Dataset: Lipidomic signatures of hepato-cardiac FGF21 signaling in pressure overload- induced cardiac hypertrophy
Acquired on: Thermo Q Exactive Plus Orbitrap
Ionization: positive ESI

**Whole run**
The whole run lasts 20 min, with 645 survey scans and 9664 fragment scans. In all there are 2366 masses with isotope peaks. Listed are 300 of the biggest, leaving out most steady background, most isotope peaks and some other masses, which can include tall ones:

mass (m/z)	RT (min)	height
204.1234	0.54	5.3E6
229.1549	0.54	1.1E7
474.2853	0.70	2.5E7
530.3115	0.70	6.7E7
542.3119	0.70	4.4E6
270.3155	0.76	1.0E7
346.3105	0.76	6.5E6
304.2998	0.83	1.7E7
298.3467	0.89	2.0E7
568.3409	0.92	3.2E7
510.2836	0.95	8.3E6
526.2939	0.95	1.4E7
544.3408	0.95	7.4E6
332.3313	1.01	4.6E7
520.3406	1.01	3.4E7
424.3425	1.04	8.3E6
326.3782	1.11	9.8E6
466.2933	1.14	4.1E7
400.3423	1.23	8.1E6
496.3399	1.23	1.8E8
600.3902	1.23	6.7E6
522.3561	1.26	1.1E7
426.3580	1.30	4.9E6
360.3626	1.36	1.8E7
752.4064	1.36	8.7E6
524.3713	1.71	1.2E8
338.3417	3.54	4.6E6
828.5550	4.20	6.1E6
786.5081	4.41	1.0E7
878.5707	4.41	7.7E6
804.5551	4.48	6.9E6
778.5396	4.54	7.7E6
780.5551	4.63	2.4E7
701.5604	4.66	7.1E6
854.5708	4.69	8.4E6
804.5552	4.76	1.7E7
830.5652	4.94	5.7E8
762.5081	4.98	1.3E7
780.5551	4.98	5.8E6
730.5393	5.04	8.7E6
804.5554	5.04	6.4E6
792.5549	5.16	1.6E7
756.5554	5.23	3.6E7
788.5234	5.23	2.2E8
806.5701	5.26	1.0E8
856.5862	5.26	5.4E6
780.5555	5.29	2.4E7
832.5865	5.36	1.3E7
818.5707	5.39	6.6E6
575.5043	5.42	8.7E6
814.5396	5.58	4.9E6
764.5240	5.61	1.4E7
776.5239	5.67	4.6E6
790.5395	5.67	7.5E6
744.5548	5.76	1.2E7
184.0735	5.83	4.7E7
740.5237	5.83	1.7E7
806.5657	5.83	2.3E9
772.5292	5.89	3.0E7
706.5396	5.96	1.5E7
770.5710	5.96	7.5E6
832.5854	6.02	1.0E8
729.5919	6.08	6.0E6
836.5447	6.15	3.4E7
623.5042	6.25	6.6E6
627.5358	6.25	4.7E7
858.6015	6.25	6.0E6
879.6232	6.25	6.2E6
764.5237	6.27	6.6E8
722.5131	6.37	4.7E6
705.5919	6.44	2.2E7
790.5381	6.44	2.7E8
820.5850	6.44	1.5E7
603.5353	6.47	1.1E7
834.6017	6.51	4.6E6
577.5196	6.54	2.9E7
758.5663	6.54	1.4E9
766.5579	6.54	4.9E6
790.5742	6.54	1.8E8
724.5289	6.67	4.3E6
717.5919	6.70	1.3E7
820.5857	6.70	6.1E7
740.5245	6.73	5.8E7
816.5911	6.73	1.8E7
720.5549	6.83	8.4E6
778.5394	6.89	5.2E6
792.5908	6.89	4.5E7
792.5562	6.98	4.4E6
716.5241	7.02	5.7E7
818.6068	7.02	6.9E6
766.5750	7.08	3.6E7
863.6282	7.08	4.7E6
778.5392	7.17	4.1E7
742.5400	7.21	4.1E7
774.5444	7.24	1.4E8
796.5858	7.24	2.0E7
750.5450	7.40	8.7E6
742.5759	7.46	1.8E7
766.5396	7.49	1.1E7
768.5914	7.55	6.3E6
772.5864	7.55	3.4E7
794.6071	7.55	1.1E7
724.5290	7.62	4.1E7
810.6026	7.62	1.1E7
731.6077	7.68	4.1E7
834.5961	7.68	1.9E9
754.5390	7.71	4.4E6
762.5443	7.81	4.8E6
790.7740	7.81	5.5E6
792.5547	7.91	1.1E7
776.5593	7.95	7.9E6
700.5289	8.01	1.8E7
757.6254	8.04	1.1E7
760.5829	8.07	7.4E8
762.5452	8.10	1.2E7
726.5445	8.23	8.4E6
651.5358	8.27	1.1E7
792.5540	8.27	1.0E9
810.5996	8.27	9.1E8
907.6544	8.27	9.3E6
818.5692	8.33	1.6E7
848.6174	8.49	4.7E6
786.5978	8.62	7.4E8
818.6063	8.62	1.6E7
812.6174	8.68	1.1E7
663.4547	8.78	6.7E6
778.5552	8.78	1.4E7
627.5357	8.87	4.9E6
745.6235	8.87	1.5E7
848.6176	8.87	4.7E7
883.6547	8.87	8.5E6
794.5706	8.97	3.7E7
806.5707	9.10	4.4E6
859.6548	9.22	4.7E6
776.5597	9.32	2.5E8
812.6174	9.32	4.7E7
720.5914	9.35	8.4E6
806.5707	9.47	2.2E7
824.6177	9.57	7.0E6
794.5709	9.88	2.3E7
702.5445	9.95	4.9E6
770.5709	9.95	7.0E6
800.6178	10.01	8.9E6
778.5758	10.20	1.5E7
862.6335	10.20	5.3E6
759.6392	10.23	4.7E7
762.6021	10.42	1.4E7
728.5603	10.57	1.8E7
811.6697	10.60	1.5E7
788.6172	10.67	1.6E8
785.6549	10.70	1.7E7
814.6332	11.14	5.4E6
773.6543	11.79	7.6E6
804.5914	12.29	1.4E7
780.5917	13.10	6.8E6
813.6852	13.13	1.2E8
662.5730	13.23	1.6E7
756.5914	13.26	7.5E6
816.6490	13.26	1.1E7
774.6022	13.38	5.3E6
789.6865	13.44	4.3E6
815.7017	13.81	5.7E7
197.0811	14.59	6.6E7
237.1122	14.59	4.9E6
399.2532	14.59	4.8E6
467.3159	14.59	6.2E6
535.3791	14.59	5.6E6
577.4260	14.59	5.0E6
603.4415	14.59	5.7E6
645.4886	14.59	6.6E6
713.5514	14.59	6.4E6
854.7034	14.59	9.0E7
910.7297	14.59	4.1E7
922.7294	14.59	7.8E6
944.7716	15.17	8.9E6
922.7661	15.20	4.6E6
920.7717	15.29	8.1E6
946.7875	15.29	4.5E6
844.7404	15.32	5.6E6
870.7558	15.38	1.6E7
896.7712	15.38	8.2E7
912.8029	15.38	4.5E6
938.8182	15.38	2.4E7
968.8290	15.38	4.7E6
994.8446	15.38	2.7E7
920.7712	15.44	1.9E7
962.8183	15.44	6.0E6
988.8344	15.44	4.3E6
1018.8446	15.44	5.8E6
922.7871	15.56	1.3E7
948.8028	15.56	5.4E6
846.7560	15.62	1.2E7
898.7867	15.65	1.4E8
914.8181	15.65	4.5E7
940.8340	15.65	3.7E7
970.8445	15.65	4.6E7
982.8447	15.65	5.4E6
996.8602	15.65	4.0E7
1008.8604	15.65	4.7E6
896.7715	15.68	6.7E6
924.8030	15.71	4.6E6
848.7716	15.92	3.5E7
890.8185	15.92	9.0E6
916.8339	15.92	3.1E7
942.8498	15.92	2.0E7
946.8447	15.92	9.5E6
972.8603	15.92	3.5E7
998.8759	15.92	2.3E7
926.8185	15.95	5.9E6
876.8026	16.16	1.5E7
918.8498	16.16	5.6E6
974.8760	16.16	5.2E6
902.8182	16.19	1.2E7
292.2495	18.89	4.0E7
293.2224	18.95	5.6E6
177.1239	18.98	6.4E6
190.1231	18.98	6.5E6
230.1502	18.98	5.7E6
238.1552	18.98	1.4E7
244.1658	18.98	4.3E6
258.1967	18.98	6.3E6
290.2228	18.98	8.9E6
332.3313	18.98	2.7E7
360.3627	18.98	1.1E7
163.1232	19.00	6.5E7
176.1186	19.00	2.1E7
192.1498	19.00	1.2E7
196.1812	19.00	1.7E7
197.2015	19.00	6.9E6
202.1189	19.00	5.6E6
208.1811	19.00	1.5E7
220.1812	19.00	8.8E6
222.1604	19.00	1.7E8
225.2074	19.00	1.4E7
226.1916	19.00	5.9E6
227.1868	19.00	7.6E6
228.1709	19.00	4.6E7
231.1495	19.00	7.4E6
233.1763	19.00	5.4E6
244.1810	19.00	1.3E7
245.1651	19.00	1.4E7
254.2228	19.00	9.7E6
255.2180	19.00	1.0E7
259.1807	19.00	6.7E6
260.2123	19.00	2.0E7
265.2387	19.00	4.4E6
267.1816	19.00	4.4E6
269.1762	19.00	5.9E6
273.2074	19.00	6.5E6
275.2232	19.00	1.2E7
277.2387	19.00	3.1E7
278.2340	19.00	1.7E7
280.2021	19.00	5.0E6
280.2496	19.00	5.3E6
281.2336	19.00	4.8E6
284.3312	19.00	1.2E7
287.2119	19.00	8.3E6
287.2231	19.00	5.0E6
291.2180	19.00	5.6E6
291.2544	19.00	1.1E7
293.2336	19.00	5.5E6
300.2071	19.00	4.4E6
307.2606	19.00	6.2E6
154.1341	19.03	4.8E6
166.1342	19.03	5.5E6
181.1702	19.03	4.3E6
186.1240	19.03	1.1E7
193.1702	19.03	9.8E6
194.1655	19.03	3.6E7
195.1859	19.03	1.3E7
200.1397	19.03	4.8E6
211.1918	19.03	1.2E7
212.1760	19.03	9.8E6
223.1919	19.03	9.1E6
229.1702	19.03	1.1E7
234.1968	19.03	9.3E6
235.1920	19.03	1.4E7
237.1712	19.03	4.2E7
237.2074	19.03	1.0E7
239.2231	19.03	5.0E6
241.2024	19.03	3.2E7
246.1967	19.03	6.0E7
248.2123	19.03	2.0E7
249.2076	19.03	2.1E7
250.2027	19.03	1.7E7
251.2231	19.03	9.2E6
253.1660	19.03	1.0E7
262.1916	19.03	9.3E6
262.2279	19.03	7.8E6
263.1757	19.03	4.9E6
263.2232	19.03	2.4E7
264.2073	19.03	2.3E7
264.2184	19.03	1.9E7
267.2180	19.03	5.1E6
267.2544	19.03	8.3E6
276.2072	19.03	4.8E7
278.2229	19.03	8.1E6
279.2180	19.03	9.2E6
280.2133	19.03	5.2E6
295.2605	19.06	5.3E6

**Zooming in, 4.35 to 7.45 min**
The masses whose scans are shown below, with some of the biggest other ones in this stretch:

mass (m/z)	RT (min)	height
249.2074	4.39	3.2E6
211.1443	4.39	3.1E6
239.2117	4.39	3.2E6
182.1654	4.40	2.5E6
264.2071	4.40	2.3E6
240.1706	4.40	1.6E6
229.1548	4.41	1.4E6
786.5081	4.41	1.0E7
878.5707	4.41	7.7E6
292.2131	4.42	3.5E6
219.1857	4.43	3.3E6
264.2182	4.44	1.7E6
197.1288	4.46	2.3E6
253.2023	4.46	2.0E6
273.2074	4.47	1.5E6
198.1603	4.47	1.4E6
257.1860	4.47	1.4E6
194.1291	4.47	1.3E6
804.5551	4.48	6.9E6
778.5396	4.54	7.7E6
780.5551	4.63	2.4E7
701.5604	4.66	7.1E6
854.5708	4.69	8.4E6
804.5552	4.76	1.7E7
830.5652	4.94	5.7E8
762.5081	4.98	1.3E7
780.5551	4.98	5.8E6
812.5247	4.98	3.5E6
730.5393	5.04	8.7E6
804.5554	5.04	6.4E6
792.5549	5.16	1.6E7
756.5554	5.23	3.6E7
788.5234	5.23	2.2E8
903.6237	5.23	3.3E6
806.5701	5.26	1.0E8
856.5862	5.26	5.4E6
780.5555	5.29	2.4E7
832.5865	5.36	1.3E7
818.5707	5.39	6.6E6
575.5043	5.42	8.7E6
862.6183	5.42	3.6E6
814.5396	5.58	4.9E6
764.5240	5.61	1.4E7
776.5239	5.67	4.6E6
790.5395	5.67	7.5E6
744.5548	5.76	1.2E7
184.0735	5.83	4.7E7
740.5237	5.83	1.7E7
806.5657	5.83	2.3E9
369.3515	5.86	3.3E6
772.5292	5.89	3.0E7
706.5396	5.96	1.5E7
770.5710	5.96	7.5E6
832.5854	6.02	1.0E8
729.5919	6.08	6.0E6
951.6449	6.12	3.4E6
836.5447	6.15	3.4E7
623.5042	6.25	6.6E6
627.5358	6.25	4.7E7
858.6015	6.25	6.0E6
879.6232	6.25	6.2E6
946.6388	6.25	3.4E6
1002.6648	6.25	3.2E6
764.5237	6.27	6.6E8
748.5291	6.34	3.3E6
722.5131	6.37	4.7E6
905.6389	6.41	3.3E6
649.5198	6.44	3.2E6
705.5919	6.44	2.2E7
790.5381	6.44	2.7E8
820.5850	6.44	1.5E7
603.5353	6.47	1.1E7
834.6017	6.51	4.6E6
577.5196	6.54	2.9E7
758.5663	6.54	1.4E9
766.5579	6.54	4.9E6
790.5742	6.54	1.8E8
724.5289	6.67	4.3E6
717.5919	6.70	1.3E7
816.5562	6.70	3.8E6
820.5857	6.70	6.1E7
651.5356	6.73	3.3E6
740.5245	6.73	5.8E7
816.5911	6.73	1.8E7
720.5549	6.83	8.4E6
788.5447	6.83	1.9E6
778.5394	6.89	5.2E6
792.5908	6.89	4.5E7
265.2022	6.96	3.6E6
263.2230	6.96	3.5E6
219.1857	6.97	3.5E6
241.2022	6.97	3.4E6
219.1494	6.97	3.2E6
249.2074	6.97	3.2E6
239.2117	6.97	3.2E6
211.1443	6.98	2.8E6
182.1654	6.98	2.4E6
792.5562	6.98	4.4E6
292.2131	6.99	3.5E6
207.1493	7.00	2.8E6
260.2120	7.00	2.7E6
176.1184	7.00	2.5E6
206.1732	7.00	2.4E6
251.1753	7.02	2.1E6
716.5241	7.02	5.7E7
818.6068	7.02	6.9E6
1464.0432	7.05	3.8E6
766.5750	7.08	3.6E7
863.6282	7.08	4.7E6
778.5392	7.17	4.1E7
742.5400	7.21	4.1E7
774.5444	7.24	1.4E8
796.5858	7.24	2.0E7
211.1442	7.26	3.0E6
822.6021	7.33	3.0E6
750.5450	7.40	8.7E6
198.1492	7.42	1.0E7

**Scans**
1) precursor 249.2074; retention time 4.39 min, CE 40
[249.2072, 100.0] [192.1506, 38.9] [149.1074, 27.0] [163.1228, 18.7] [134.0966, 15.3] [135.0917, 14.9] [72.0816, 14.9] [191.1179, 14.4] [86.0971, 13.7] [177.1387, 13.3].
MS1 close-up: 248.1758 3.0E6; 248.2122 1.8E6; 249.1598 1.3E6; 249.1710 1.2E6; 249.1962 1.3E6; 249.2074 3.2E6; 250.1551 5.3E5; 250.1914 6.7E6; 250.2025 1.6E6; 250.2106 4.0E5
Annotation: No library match. No formula scored well. By mass alone: 86.0971 C5H12N+, 72.0816 C4H10N+. The spectrum may be mixed.

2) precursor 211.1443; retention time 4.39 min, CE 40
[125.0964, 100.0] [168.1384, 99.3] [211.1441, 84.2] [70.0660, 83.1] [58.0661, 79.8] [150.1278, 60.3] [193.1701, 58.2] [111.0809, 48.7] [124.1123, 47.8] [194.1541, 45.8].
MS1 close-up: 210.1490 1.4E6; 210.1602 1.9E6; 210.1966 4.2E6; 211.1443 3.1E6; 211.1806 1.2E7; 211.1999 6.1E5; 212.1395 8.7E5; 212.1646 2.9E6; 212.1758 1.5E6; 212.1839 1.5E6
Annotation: Likely formula C11H18N2O2 ([M+H]+, ion C11H19N2O2+). Confidence 0.78. The spectrum may be mixed.
Peak assignments: 211.1441 precursor; 168.1384 C10H18NO+ loss of HNCO; 150.1278 C10H16N+ loss of CH3NO2; 125.0964 C8H13O+ loss of C3H6N2O; 124.1123 C8H14N+ loss of C3H5NO2; 111.0809 C7H11O+; 70.0660 C4H8N+; 58.0661 C3H8N+

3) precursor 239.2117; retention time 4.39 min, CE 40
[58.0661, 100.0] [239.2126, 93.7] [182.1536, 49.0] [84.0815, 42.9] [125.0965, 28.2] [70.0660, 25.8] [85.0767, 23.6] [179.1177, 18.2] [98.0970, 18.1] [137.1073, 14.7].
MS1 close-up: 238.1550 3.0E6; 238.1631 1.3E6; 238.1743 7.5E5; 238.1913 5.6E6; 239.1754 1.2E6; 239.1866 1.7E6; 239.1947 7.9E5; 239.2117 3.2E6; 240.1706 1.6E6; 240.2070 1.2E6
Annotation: Best ion formula, uncertain: C14H27N2O+. The call may need more than this one scan. Confidence 0.76. The spectrum may be mixed.
Peak assignments: 239.2126 precursor; 137.1073 C8H13N2+; 125.0965 C8H13O+; 98.0970 C6H12N+; 85.0767 C4H9N2+; 84.0815 C5H10N+; 70.0660 C4H8N+; 58.0661 C3H8N+

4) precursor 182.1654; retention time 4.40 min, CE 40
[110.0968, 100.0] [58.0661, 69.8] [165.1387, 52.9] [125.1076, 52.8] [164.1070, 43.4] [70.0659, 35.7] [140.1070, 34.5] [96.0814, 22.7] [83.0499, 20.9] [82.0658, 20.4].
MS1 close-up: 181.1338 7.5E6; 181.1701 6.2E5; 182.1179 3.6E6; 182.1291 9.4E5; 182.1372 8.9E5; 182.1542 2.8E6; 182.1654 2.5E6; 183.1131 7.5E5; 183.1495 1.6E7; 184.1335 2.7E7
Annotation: Likely formula C10H19N3 ([M+H]+, ion C10H20N3+). Confidence 0.70. The spectrum may be mixed.
Peak assignments: 165.1387 C10H17N2+ loss of NH3; 125.1076 C7H13N2+ loss of C3H7N; 110.0968 C7H12N+ loss of C3H8N2; 96.0814 C6H10N+ loss of C4H10N2; 82.0658 C5H8N+; 70.0659 C4H8N+; 58.0661 C3H8N+

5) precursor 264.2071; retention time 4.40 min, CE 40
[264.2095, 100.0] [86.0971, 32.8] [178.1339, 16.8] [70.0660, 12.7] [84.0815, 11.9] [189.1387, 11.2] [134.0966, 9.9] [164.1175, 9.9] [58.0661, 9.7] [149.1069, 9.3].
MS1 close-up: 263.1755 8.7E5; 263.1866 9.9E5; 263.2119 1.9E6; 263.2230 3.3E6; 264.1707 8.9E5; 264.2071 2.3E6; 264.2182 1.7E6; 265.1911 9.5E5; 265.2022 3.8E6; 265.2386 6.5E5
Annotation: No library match. No formula scored well. By mass alone: 86.0971 C5H12N+, 84.0815 C5H10N+, 70.0660 C4H8N+. The spectrum may be mixed.

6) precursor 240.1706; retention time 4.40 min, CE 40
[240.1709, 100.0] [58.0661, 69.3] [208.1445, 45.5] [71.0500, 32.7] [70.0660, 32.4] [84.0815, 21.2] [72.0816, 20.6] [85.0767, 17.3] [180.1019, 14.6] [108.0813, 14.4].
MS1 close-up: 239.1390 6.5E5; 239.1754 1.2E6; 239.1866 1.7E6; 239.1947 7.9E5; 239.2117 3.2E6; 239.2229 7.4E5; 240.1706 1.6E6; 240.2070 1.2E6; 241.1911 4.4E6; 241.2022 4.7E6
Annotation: Best ion formula, uncertain: C12H22N3O2+. Another ion of the same compound would help confirm this. Confidence 0.83. The spectrum may be mixed.
Peak assignments: 240.1709 precursor; 180.1019 C10H14NO2+ loss of C2H8N2; 108.0813 C7H10N+; 85.0767 C4H9N2+; 84.0815 C5H10N+; 72.0816 C4H10N+; 71.0500 C4H7O+; 70.0660 C4H8N+; 58.0661 C3H8N+

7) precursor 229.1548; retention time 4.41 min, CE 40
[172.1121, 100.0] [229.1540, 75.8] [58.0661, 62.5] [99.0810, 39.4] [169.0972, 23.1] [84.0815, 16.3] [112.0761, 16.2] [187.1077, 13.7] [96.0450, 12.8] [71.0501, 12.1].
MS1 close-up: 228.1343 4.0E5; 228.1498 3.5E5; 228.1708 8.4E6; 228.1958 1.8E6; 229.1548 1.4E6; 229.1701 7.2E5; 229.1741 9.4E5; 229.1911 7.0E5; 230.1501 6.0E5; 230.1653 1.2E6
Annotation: Ion formula C11H21N2O3+; adduct and structure open. Another ion of the same compound would help confirm this. Confidence 0.94. The spectrum may be mixed.
Peak assignments: 229.1540 precursor; 169.0972 C8H13N2O2+ loss of C3H8O; 112.0761 C6H10NO+; 99.0810 C6H11O+; 96.0450 C5H6NO+; 84.0815 C5H10N+; 71.0501 C4H7O+; 58.0661 C3H8N+

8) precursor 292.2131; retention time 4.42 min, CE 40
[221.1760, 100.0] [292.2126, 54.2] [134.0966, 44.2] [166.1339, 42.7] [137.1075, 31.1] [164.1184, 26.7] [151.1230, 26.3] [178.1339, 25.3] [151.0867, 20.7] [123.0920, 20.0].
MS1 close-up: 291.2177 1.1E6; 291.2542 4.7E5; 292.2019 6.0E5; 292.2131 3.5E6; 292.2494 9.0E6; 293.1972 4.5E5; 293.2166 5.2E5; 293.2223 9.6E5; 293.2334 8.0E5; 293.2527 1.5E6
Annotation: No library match. No formula scored well. By mass alone: 137.1075 C8H13N2+, 123.0920 C7H11N2+. The spectrum may be mixed.

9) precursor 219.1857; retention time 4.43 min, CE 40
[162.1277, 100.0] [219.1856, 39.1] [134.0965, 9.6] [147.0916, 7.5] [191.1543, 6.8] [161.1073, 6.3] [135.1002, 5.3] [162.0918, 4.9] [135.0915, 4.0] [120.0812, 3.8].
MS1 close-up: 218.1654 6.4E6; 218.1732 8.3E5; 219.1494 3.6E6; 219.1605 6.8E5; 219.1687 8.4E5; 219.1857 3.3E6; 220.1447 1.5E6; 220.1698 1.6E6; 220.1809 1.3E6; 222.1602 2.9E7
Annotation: Best ion formula, uncertain: C14H23N2+. The call may need more than this one scan. Confidence 0.81. The spectrum may be mixed.
Peak assignments: 219.1856 precursor; 162.1277 C11H16N+ loss of C3H7N; 161.1073 C10H13N2+ loss of C4H10; 147.0916 C9H11N2+ loss of C5H12

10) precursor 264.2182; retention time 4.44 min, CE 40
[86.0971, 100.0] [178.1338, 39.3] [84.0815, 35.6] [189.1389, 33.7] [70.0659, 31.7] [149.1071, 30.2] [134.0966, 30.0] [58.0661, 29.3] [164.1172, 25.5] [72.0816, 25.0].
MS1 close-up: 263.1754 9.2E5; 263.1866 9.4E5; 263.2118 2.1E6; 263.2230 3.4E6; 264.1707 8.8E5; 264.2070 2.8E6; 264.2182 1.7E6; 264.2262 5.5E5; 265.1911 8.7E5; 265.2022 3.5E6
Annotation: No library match. No formula scored well. By mass alone: 86.0971 C5H12N+, 72.0816 C4H10N+. The spectrum may be mixed.

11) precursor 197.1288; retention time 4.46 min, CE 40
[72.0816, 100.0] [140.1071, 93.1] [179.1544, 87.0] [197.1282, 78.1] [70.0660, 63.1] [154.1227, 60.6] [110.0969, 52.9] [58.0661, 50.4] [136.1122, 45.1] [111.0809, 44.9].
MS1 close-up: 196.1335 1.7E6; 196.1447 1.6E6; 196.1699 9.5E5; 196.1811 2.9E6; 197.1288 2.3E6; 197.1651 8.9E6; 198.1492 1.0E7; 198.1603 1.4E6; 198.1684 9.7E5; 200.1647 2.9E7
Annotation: Likely formula C10H16N2O2 ([M+H]+, ion C10H17N2O2+). Confidence 0.75. The spectrum may be mixed.
Peak assignments: 197.1282 precursor; 154.1227 C9H16NO+ loss of HNCO; 140.1071 C8H14NO+ loss of C2H3NO; 136.1122 C9H14N+ loss of CH3NO2; 111.0809 C7H11O+ loss of C3H6N2O; 110.0969 C7H12N+ loss of C3H5NO2; 72.0816 C4H10N+; 70.0660 C4H8N+; 58.0661 C3H8N+

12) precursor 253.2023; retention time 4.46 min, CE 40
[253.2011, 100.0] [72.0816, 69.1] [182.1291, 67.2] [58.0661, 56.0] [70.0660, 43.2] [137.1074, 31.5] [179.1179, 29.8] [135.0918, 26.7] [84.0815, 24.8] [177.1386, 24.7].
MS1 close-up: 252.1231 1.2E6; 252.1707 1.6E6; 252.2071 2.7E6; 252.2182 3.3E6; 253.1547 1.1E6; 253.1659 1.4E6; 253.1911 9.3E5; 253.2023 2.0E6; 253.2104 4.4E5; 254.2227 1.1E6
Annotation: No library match. No formula scored well. By mass alone: 137.1074 C8H13N2+, 84.0815 C5H10N+, 72.0816 C4H10N+, 70.0660 C4H8N+. The spectrum may be mixed.

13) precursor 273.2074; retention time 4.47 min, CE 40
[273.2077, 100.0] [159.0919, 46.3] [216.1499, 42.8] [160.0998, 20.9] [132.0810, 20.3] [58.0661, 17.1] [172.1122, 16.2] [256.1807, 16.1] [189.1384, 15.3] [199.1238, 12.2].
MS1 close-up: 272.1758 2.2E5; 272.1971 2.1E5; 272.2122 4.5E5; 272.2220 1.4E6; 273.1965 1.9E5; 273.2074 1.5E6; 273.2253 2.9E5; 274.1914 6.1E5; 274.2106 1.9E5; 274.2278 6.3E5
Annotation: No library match. No formula scored well. Precursor loses NH3 to 256.1807. By mass alone: 132.0810 C9H10N+.

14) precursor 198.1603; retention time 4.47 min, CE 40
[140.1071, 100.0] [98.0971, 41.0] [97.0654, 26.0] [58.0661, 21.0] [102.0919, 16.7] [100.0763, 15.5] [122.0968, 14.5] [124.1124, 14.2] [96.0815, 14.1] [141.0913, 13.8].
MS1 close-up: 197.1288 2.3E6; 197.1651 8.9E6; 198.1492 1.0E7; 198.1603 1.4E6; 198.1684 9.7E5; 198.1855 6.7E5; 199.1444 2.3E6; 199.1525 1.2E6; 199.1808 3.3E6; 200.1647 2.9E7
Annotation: Best ion formula, uncertain: C10H20N3O+. Confidence 0.72. The spectrum may be mixed.
Peak assignments: 140.1071 C8H14NO+ loss of C2H6N2; 124.1124 C8H14N+ loss of C2H6N2O; 102.0919 C5H12NO+ loss of C5H8N2; 100.0763 C5H10NO+ loss of C5H10N2; 98.0971 C6H12N+; 97.0654 C6H9O+; 96.0815 C6H10N+; 58.0661 C3H8N+

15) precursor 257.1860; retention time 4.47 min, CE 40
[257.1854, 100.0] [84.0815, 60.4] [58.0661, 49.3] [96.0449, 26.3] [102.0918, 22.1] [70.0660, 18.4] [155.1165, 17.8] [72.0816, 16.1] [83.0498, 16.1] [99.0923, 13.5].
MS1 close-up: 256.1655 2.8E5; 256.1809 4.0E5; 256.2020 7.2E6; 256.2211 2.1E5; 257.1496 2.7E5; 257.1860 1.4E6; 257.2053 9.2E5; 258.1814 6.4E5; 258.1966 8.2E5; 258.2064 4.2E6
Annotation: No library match. No formula scored well. By mass alone: 102.0918 C5H12NO+, 99.0923 C5H11N2+, 96.0449 C5H6NO+, 84.0815 C5H10N+, 83.0498 C5H7O+, 72.0816 C4H10N+, 70.0660 C4H8N+. The spectrum may be mixed.

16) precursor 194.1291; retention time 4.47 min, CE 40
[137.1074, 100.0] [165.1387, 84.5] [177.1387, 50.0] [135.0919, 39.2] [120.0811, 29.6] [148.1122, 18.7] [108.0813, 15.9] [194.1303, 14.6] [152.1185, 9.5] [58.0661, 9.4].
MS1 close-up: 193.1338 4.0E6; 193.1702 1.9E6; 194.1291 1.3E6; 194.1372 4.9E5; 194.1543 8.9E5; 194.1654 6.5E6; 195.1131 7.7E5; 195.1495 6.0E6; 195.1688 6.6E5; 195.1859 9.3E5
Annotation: Best ion formula, uncertain: C10H16N3O+. Confidence 0.90. The spectrum may be mixed.
Candidates for C10H15N3O [M+H]+, with the chance of each: Sabcomeline, CON=C(C#N)C1CN2CCC1CC2 (26%); none of these (74%)
Peak assignments: 194.1303 precursor; 152.1185 C8H14N3+ loss of C2H2O; 137.1074 C8H13N2+ loss of C2H3NO; 108.0813 C7H10N+ loss of C3H6N2O; 58.0661 C3H8N+

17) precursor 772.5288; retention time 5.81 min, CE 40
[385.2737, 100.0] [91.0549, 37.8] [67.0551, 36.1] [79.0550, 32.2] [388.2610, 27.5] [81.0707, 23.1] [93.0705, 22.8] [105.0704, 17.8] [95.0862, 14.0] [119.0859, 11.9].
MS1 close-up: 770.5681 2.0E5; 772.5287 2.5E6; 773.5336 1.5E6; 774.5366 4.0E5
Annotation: Level 3: C45H74NO7P | [M+H]+ | PE O-40:9 or isomer. Compound class: ether phosphatidylethanolamine.
Peak assignments: 385.2737 C18H42O6P+; 119.0859 C9H11+; 105.0704 C8H9+; 95.0862 C7H11+; 93.0705 C7H9+; 91.0549 C7H7+; 81.0707 C6H9+; 79.0550 C6H7+

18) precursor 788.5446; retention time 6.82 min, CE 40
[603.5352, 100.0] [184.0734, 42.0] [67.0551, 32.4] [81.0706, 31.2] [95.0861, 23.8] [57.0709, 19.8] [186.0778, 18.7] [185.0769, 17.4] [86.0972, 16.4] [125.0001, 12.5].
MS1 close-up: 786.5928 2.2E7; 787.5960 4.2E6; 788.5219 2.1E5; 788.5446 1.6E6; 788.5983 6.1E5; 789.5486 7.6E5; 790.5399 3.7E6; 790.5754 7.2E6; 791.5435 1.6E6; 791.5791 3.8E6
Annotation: PS 36:2, C42H78NO10P, [M+H]+; phosphatidylserine by its class-specific fragments. Sum composition; the individual chains are not resolved.
Peak assignments: 186.0778 C8H12NO4+; 95.0861 C7H11+; 81.0706 C6H9+; 67.0551 C5H7+; 57.0709 C4H9+

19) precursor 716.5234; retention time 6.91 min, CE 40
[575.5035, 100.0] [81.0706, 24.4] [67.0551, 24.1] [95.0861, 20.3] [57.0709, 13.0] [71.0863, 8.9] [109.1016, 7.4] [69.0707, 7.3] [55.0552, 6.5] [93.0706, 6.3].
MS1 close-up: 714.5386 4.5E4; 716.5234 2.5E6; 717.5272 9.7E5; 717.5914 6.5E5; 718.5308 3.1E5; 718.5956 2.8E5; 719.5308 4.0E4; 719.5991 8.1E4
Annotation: Level 3: PE 34:2 | C39H74NO8P | [M+H]+. Sum composition; the individual chains are not resolved.
Peak assignments: 109.1016 C8H13+; 95.0861 C7H11+; 93.0706 C7H9+; 81.0706 C6H9+; 71.0863 C5H11+; 69.0707 C5H9+; 67.0551 C5H7+; 57.0709 C4H9+; 55.0552 C4H7+

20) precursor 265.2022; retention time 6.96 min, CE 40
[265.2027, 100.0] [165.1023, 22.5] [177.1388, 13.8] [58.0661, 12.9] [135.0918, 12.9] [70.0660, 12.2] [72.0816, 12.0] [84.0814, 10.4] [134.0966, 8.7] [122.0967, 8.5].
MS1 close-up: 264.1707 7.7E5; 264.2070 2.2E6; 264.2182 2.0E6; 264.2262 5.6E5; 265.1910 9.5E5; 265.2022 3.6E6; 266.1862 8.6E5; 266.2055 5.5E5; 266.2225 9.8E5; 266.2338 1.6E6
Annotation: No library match. No formula scored well. By mass alone: 84.0814 C5H10N+, 72.0816 C4H10N+, 70.0660 C4H8N+.

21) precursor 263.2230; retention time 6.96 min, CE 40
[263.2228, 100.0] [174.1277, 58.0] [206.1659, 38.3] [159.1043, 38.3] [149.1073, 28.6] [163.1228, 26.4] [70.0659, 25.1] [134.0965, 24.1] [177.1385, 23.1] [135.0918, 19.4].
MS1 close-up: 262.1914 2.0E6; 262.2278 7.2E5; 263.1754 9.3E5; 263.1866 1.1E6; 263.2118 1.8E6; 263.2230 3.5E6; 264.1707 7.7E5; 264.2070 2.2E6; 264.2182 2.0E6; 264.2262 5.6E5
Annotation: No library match. No formula scored well. By mass alone: 70.0659 C4H8N+. The spectrum may be mixed.

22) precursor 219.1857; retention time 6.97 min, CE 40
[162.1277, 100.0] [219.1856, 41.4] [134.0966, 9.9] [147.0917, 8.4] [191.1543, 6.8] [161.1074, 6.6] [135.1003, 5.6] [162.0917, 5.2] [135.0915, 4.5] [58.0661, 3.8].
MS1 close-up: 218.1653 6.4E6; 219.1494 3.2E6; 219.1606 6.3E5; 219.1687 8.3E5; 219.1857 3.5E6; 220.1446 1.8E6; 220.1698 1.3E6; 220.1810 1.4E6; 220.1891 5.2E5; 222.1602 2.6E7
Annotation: Best ion formula, uncertain: C14H23N2+. The call may need more than this one scan. Confidence 0.81. The spectrum may be mixed.
Peak assignments: 219.1856 precursor; 191.1543 C12H19N2+ loss of C2H4; 162.1277 C11H16N+ loss of C3H7N; 161.1074 C10H13N2+ loss of C4H10; 147.0917 C9H11N2+ loss of C5H12

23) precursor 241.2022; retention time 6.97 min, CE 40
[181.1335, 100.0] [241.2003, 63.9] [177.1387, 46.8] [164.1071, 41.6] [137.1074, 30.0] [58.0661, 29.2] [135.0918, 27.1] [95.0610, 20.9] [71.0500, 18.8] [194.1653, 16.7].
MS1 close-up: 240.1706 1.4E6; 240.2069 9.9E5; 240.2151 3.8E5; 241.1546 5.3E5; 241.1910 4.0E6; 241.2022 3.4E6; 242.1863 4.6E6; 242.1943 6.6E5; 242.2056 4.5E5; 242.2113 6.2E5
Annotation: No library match. No formula scored well. By mass alone: 95.0610 C5H7N2+. The spectrum may be mixed.

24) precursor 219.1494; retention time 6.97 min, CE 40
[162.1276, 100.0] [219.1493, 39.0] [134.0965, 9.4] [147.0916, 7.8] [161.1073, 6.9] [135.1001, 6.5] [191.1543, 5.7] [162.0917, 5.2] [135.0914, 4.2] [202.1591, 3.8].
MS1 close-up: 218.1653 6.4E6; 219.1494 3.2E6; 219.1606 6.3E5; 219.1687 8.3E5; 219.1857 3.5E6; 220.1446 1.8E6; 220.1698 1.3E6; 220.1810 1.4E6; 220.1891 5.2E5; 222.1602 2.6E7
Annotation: Best ion formula, uncertain: C13H19N2O+. The call may need more than this one scan. Confidence 0.71. The spectrum may be mixed.
Peak assignments: 219.1493 precursor; 162.1276 C11H16N+ loss of C2H3NO; 162.0917 C10H12NO+ loss of C3H7N; 161.1073 C10H13N2+ loss of C3H6O; 147.0916 C9H11N2+ loss of C4H8O

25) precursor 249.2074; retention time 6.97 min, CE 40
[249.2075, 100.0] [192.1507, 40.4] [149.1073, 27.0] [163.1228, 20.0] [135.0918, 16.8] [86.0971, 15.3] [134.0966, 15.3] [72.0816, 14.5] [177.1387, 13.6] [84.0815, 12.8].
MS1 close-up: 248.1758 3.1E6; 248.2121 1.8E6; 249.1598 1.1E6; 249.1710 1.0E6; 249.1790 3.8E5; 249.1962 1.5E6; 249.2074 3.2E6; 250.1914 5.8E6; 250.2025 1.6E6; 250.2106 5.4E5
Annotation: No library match. No formula scored well. By mass alone: 86.0971 C5H12N+, 84.0815 C5H10N+, 72.0816 C4H10N+. The spectrum may be mixed.

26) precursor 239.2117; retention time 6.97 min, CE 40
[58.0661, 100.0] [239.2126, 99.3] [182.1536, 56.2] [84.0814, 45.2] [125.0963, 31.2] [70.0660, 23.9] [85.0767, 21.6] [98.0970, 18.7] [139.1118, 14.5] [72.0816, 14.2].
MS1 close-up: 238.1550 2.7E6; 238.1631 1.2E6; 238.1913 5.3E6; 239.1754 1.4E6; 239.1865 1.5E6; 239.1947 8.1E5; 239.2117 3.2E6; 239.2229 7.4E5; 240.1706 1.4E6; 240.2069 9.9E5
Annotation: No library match. No formula scored well. By mass alone: 98.0970 C6H12N+, 85.0767 C4H9N2+, 84.0814 C5H10N+, 72.0816 C4H10N+, 70.0660 C4H8N+. The spectrum may be mixed.

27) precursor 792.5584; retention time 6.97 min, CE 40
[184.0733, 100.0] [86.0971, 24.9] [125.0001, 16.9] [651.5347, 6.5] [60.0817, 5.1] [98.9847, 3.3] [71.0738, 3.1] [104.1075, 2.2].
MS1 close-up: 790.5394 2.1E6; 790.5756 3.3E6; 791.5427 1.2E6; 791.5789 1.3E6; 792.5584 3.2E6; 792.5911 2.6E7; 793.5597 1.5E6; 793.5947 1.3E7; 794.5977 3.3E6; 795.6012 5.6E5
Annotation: Ion formula C45H79NO8P+; adduct and structure open. Confidence 0.99. Likely class: Glycerophospholipids.
Peak assignments: 184.0733 C5H15NO4P+; 125.0001 C2H6O4P+; 86.0971 C5H12N+; 60.0817 C3H10N+

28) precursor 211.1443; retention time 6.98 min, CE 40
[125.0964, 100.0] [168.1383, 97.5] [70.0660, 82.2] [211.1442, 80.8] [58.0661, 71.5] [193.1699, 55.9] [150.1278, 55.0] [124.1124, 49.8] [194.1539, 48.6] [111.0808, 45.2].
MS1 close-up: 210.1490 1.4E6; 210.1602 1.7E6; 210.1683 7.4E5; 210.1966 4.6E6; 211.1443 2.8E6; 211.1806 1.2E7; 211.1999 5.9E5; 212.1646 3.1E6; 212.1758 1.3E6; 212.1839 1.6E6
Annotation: Best ion formula, uncertain: C11H19N2O2+. Confidence 0.69. The spectrum may be mixed.
Peak assignments: 211.1442 precursor; 168.1383 C10H18NO+ loss of HNCO; 150.1278 C10H16N+ loss of CH3NO2; 125.0964 C8H13O+ loss of C3H6N2O; 124.1124 C8H14N+ loss of C3H5NO2; 111.0808 C7H11O+; 70.0660 C4H8N+; 58.0661 C3H8N+

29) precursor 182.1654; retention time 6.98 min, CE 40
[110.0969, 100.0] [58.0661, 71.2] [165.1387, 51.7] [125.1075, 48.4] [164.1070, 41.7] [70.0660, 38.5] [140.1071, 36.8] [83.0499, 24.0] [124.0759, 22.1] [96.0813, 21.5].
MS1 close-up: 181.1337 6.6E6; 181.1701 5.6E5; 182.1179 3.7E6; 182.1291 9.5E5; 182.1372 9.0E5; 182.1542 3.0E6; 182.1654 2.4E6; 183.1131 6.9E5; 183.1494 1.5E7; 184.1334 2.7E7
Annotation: Likely formula C10H19N3 ([M+H]+, ion C10H20N3+). Confidence 0.70. The spectrum may be mixed.
Peak assignments: 165.1387 C10H17N2+ loss of NH3; 125.1075 C7H13N2+ loss of C3H7N; 110.0969 C7H12N+ loss of C3H8N2; 96.0813 C6H10N+ loss of C4H10N2; 70.0660 C4H8N+; 58.0661 C3H8N+

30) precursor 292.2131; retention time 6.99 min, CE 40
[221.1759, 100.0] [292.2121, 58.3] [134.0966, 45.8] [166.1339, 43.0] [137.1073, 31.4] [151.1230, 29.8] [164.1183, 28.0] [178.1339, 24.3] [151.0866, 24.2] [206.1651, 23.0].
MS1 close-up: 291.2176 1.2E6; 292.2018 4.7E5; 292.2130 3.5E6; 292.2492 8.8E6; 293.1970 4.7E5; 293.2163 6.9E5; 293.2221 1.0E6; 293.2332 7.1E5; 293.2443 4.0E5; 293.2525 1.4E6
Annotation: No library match. No formula scored well. The spectrum may be mixed.

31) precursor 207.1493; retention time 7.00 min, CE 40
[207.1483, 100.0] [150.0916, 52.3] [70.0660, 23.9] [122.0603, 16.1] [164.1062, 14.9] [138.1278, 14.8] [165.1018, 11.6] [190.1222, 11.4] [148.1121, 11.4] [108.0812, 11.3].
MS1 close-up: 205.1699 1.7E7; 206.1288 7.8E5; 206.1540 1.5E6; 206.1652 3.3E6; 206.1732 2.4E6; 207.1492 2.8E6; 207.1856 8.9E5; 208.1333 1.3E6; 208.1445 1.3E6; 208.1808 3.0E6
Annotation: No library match. No formula scored well. By mass alone: 122.0603 C7H8NO+, 108.0812 C7H10N+, 70.0660 C4H8N+. The spectrum may be mixed.

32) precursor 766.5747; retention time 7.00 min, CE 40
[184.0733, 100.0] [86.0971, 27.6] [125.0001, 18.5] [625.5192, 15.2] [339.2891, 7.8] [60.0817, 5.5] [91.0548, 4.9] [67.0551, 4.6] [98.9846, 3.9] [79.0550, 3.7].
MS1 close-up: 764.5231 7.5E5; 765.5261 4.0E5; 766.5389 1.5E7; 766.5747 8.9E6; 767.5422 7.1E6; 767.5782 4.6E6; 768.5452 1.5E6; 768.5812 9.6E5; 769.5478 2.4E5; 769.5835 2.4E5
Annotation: Ion formula C44H81NO7P+; adduct and structure open. Confidence 0.99. Likely class: Glycerophospholipids.
Peak assignments: 625.5192 C34H74O7P+; 184.0733 C5H15NO4P+; 125.0001 C2H6O4P+; 91.0548 C7H7+; 86.0971 C5H12N+; 67.0551 C5H7+; 60.0817 C3H10N+

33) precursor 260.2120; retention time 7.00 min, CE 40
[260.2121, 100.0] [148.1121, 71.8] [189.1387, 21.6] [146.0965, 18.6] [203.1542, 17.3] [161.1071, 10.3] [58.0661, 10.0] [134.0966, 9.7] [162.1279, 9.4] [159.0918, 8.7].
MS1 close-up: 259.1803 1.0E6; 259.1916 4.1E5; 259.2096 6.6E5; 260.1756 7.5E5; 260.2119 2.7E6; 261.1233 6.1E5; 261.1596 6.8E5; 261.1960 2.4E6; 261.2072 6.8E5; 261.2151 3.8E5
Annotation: Best ion formula, uncertain: C16H26N3+. Another ion of the same compound would help confirm this. Confidence 0.78.
Peak assignments: 260.2121 precursor; 189.1387 C12H17N2+ loss of C4H9N; 162.1279 C11H16N+ loss of C5H10N2; 159.0918 C10H11N2+; 148.1121 C10H14N+; 146.0965 C10H12N+; 58.0661 C3H8N+

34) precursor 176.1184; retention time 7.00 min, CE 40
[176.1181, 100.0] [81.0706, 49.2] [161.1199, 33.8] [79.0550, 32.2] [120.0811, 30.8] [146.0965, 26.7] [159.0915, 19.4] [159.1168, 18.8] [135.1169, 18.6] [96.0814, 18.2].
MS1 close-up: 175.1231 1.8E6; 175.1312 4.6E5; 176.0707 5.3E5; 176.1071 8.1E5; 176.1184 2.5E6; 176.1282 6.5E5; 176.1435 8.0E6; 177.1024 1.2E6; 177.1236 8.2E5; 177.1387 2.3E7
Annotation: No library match. No formula scored well. Precursor loses NH3 to 159.0915. By mass alone: 96.0814 C6H10N+, 81.0706 C6H9+, 79.0550 C6H7+. The spectrum may be mixed.

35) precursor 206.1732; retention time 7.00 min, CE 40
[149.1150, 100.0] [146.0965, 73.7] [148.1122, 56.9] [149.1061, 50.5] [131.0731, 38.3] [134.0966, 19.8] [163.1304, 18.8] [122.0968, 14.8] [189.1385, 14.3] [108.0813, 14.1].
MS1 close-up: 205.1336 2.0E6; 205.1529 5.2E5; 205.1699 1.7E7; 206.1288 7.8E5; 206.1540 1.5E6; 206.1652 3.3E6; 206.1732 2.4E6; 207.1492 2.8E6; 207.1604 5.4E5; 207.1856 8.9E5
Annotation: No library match. No formula scored well. The spectrum may be mixed.

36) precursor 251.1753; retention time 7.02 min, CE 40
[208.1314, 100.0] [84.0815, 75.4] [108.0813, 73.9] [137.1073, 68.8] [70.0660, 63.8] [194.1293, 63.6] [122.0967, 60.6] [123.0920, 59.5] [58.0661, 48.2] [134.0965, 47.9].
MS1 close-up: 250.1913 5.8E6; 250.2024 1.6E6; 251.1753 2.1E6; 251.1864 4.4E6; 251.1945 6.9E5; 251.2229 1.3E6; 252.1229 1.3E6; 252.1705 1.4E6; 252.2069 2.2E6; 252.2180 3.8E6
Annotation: Best ion formula, uncertain: C14H23N2O2+. The call may need more than this one scan. Confidence 0.59. The spectrum may be mixed.
Peak assignments: 137.1073 C8H13N2+; 123.0920 C7H11N2+; 108.0813 C7H10N+; 84.0815 C5H10N+; 70.0660 C4H8N+; 58.0661 C3H8N+

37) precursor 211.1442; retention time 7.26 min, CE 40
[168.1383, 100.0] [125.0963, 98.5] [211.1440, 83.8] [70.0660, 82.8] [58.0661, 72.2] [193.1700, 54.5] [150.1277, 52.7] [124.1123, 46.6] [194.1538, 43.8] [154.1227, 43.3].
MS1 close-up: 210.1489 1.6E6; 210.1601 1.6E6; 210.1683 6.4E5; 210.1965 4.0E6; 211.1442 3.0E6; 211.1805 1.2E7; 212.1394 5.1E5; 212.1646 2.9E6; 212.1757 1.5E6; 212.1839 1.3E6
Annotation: Ion formula C11H19N2O2+; adduct and structure open. Confidence 0.92.
Peak assignments: 211.1440 precursor; 168.1383 C10H18NO+ loss of HNCO; 154.1227 C9H16NO+ loss of C2H3NO; 150.1277 C10H16N+ loss of CH3NO2; 125.0963 C8H13O+ loss of C3H6N2O; 124.1123 C8H14N+ loss of C3H5NO2; 70.0660 C4H8N+; 58.0661 C3H8N+

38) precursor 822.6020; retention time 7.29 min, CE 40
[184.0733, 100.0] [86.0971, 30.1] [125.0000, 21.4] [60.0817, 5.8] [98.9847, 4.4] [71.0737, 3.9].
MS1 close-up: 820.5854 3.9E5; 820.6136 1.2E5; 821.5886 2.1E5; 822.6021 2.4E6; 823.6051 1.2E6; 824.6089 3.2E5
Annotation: Ion formula C47H85NO8P+; adduct and structure open. Confidence 0.99. Likely class: Glycerophospholipids.
Peak assignments: 125.0000 C2H6O4P+; 98.9847 H4O4P+; 86.0971 C5H12N+; 60.0817 C3H10N+

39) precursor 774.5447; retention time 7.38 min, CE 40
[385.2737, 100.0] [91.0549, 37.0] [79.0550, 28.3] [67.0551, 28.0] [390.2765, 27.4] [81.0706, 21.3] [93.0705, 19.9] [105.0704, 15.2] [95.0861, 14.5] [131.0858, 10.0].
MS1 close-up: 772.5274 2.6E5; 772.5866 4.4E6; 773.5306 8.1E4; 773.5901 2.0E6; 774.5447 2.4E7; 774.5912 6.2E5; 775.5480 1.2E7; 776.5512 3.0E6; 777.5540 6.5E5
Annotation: Ion formula C45H77NO7P+; adduct and structure open. Confidence 0.94. Likely class: Glycerophospholipids.
Peak assignments: 385.2737 C18H42O6P+; 131.0858 C10H11+; 105.0704 C8H9+; 95.0861 C7H11+; 93.0705 C7H9+; 91.0549 C7H7+; 81.0706 C6H9+; 79.0550 C6H7+; 67.0551 C5H7+

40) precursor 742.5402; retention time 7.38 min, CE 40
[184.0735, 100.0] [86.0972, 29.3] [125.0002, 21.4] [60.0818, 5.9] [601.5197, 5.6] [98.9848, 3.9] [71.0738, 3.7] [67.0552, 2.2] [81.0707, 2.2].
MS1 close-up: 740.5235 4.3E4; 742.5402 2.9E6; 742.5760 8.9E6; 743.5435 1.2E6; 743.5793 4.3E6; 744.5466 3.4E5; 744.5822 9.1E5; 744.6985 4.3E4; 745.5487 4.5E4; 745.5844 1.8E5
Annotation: Ion formula C41H77NO8P+; adduct and structure open. Confidence 1.00. Likely class: Glycerophospholipids.
Peak assignments: 184.0735 C5H15NO4P+; 125.0002 C2H6O4P+; 86.0972 C5H12N+; 60.0818 C3H10N+

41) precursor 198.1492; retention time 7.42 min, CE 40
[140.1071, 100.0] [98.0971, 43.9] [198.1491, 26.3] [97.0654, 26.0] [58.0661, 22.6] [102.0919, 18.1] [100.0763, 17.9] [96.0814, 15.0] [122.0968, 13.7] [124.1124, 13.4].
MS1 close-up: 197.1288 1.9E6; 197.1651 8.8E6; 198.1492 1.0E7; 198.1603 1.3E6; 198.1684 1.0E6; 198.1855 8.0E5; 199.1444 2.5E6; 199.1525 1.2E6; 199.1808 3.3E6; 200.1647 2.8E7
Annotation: Ion formula C11H20NO2+; adduct and structure open. Confidence 0.97.
Peak assignments: 198.1491 precursor; 140.1071 C8H14NO+ loss of C3H6O; 124.1124 C8H14N+ loss of C3H6O2; 102.0919 C5H12NO+ loss of C6H8O; 100.0763 C5H10NO+ loss of C6H10O; 98.0971 C6H12N+; 97.0654 C6H9O+; 96.0814 C6H10N+; 58.0661 C3H8N+

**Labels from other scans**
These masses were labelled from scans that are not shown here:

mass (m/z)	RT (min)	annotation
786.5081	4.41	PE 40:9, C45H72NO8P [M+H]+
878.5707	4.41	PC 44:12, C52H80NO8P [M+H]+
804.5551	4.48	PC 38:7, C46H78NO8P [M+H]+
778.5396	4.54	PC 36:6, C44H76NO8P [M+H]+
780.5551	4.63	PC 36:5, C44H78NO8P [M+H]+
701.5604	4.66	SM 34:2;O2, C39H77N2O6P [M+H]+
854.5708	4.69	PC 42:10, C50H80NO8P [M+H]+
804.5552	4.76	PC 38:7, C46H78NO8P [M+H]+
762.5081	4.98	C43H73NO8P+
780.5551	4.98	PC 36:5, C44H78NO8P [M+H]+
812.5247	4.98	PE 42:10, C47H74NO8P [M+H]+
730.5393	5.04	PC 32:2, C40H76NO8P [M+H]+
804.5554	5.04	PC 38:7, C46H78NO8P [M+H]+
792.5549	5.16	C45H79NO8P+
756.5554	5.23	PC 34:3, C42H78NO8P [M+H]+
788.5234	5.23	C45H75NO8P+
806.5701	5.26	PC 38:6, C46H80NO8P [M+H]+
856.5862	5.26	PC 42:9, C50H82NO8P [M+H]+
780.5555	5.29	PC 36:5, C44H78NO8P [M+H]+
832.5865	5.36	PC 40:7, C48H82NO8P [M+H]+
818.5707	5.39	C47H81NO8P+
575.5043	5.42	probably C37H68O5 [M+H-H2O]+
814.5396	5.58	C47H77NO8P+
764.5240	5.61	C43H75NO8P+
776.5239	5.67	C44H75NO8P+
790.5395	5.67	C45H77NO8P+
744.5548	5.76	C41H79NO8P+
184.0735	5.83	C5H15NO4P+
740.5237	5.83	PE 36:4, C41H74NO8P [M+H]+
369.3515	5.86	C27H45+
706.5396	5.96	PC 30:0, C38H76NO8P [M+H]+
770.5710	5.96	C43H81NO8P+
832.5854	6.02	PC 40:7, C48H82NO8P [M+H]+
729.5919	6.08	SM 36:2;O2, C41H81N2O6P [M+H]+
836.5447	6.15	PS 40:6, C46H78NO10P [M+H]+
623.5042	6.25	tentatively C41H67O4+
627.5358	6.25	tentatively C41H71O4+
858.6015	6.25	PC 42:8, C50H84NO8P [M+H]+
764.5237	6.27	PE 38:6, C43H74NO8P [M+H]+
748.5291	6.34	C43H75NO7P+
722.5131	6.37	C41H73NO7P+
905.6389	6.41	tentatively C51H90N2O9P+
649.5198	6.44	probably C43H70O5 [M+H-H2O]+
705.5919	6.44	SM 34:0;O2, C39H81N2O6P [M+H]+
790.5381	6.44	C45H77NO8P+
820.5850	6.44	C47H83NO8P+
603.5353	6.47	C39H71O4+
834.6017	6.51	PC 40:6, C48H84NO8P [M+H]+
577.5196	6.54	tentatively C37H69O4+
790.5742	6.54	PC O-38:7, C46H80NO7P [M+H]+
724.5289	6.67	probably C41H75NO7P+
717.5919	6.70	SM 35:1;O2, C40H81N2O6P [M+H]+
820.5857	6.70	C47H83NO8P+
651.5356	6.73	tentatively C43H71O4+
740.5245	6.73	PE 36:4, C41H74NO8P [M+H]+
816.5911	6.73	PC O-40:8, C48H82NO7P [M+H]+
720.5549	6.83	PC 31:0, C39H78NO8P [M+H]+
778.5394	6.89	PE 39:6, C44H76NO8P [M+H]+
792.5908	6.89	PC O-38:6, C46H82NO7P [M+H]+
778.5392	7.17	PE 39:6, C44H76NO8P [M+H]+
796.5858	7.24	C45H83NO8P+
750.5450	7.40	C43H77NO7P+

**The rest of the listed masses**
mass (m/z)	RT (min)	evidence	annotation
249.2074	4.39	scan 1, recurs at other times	unknown (perhaps background, or a peak's tail)
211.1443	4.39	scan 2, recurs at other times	probably C11H18N2O2 [M+H]+ (the spectrum may be mixed) (perhaps background, or a peak's tail)
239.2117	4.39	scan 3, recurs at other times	tentatively C14H27N2O+ (the spectrum may be mixed) (perhaps background, or a peak's tail)
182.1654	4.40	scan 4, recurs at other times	probably C10H19N3 [M+H]+ (the spectrum may be mixed) (perhaps background, or a peak's tail)
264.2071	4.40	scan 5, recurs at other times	unknown (perhaps background, or a peak's tail)
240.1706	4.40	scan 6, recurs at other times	tentatively C12H22N3O2+ (the spectrum may be mixed) (perhaps background, or a peak's tail)
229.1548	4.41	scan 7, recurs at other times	probably C11H21N2O3+ (the spectrum may be mixed) (perhaps background, or a peak's tail)
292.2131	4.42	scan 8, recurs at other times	unknown (perhaps background, or a peak's tail)
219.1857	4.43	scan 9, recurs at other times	tentatively C14H23N2+ (the spectrum may be mixed) (perhaps background, or a peak's tail)
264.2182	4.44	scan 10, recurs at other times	unknown (perhaps background, or a peak's tail)
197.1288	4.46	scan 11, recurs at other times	probably C10H16N2O2 [M+H]+ (the spectrum may be mixed) (perhaps background, or a peak's tail)
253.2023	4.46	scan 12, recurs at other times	unknown (perhaps background, or a peak's tail)
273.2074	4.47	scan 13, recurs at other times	unknown (perhaps background, or a peak's tail)
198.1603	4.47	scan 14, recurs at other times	tentatively C10H20N3O+ (the spectrum may be mixed) (perhaps background, or a peak's tail)
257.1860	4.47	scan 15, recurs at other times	unknown (perhaps background, or a peak's tail)
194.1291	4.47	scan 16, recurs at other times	tentatively C10H16N3O+ (the spectrum may be mixed) (perhaps background, or a peak's tail)
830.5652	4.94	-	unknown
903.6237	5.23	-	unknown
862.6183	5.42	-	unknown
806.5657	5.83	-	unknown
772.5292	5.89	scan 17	tentatively PE O-40:9 or an isomer, C45H74NO7P [M+H]+
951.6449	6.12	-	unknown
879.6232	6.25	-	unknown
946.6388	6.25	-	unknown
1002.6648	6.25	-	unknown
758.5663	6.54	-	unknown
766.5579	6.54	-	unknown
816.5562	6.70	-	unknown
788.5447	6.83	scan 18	PS 36:2, C42H78NO10P [M+H]+
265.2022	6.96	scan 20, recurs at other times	unknown (perhaps background, or a peak's tail)
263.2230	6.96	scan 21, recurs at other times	unknown (perhaps background, or a peak's tail)
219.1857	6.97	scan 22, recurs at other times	tentatively C14H23N2+ (the spectrum may be mixed) (perhaps background, or a peak's tail)
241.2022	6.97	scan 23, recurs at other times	unknown (perhaps background, or a peak's tail)
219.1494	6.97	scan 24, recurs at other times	tentatively C13H19N2O+ (the spectrum may be mixed) (perhaps background, or a peak's tail)
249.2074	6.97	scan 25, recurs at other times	unknown (perhaps background, or a peak's tail)
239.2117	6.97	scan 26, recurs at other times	unknown (perhaps background, or a peak's tail)
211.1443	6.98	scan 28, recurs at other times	tentatively C11H19N2O2+ (the spectrum may be mixed) (perhaps background, or a peak's tail)
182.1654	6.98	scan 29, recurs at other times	probably C10H19N3 [M+H]+ (the spectrum may be mixed) (perhaps background, or a peak's tail)
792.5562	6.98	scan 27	C45H79NO8P+
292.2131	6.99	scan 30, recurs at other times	unknown (perhaps background, or a peak's tail)
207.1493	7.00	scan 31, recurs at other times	unknown (perhaps background, or a peak's tail)
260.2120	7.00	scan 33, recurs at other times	tentatively C16H26N3+ (perhaps background, or a peak's tail)
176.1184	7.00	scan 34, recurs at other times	unknown (perhaps background, or a peak's tail)
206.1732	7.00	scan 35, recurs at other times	unknown (perhaps background, or a peak's tail)
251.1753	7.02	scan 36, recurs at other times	tentatively C14H23N2O2+ (the spectrum may be mixed) (perhaps background, or a peak's tail)
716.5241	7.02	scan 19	PE 34:2, C39H74NO8P [M+H]+
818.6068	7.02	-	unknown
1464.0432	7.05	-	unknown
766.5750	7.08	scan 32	C44H81NO7P+
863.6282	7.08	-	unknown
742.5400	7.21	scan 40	C41H77NO8P+
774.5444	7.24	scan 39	C45H77NO7P+
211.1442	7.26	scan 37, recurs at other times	C11H19N2O2+ (perhaps background, or a peak's tail)
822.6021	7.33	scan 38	C47H85NO8P+
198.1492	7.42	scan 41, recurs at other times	C11H20NO2+ (perhaps background, or a peak's tail)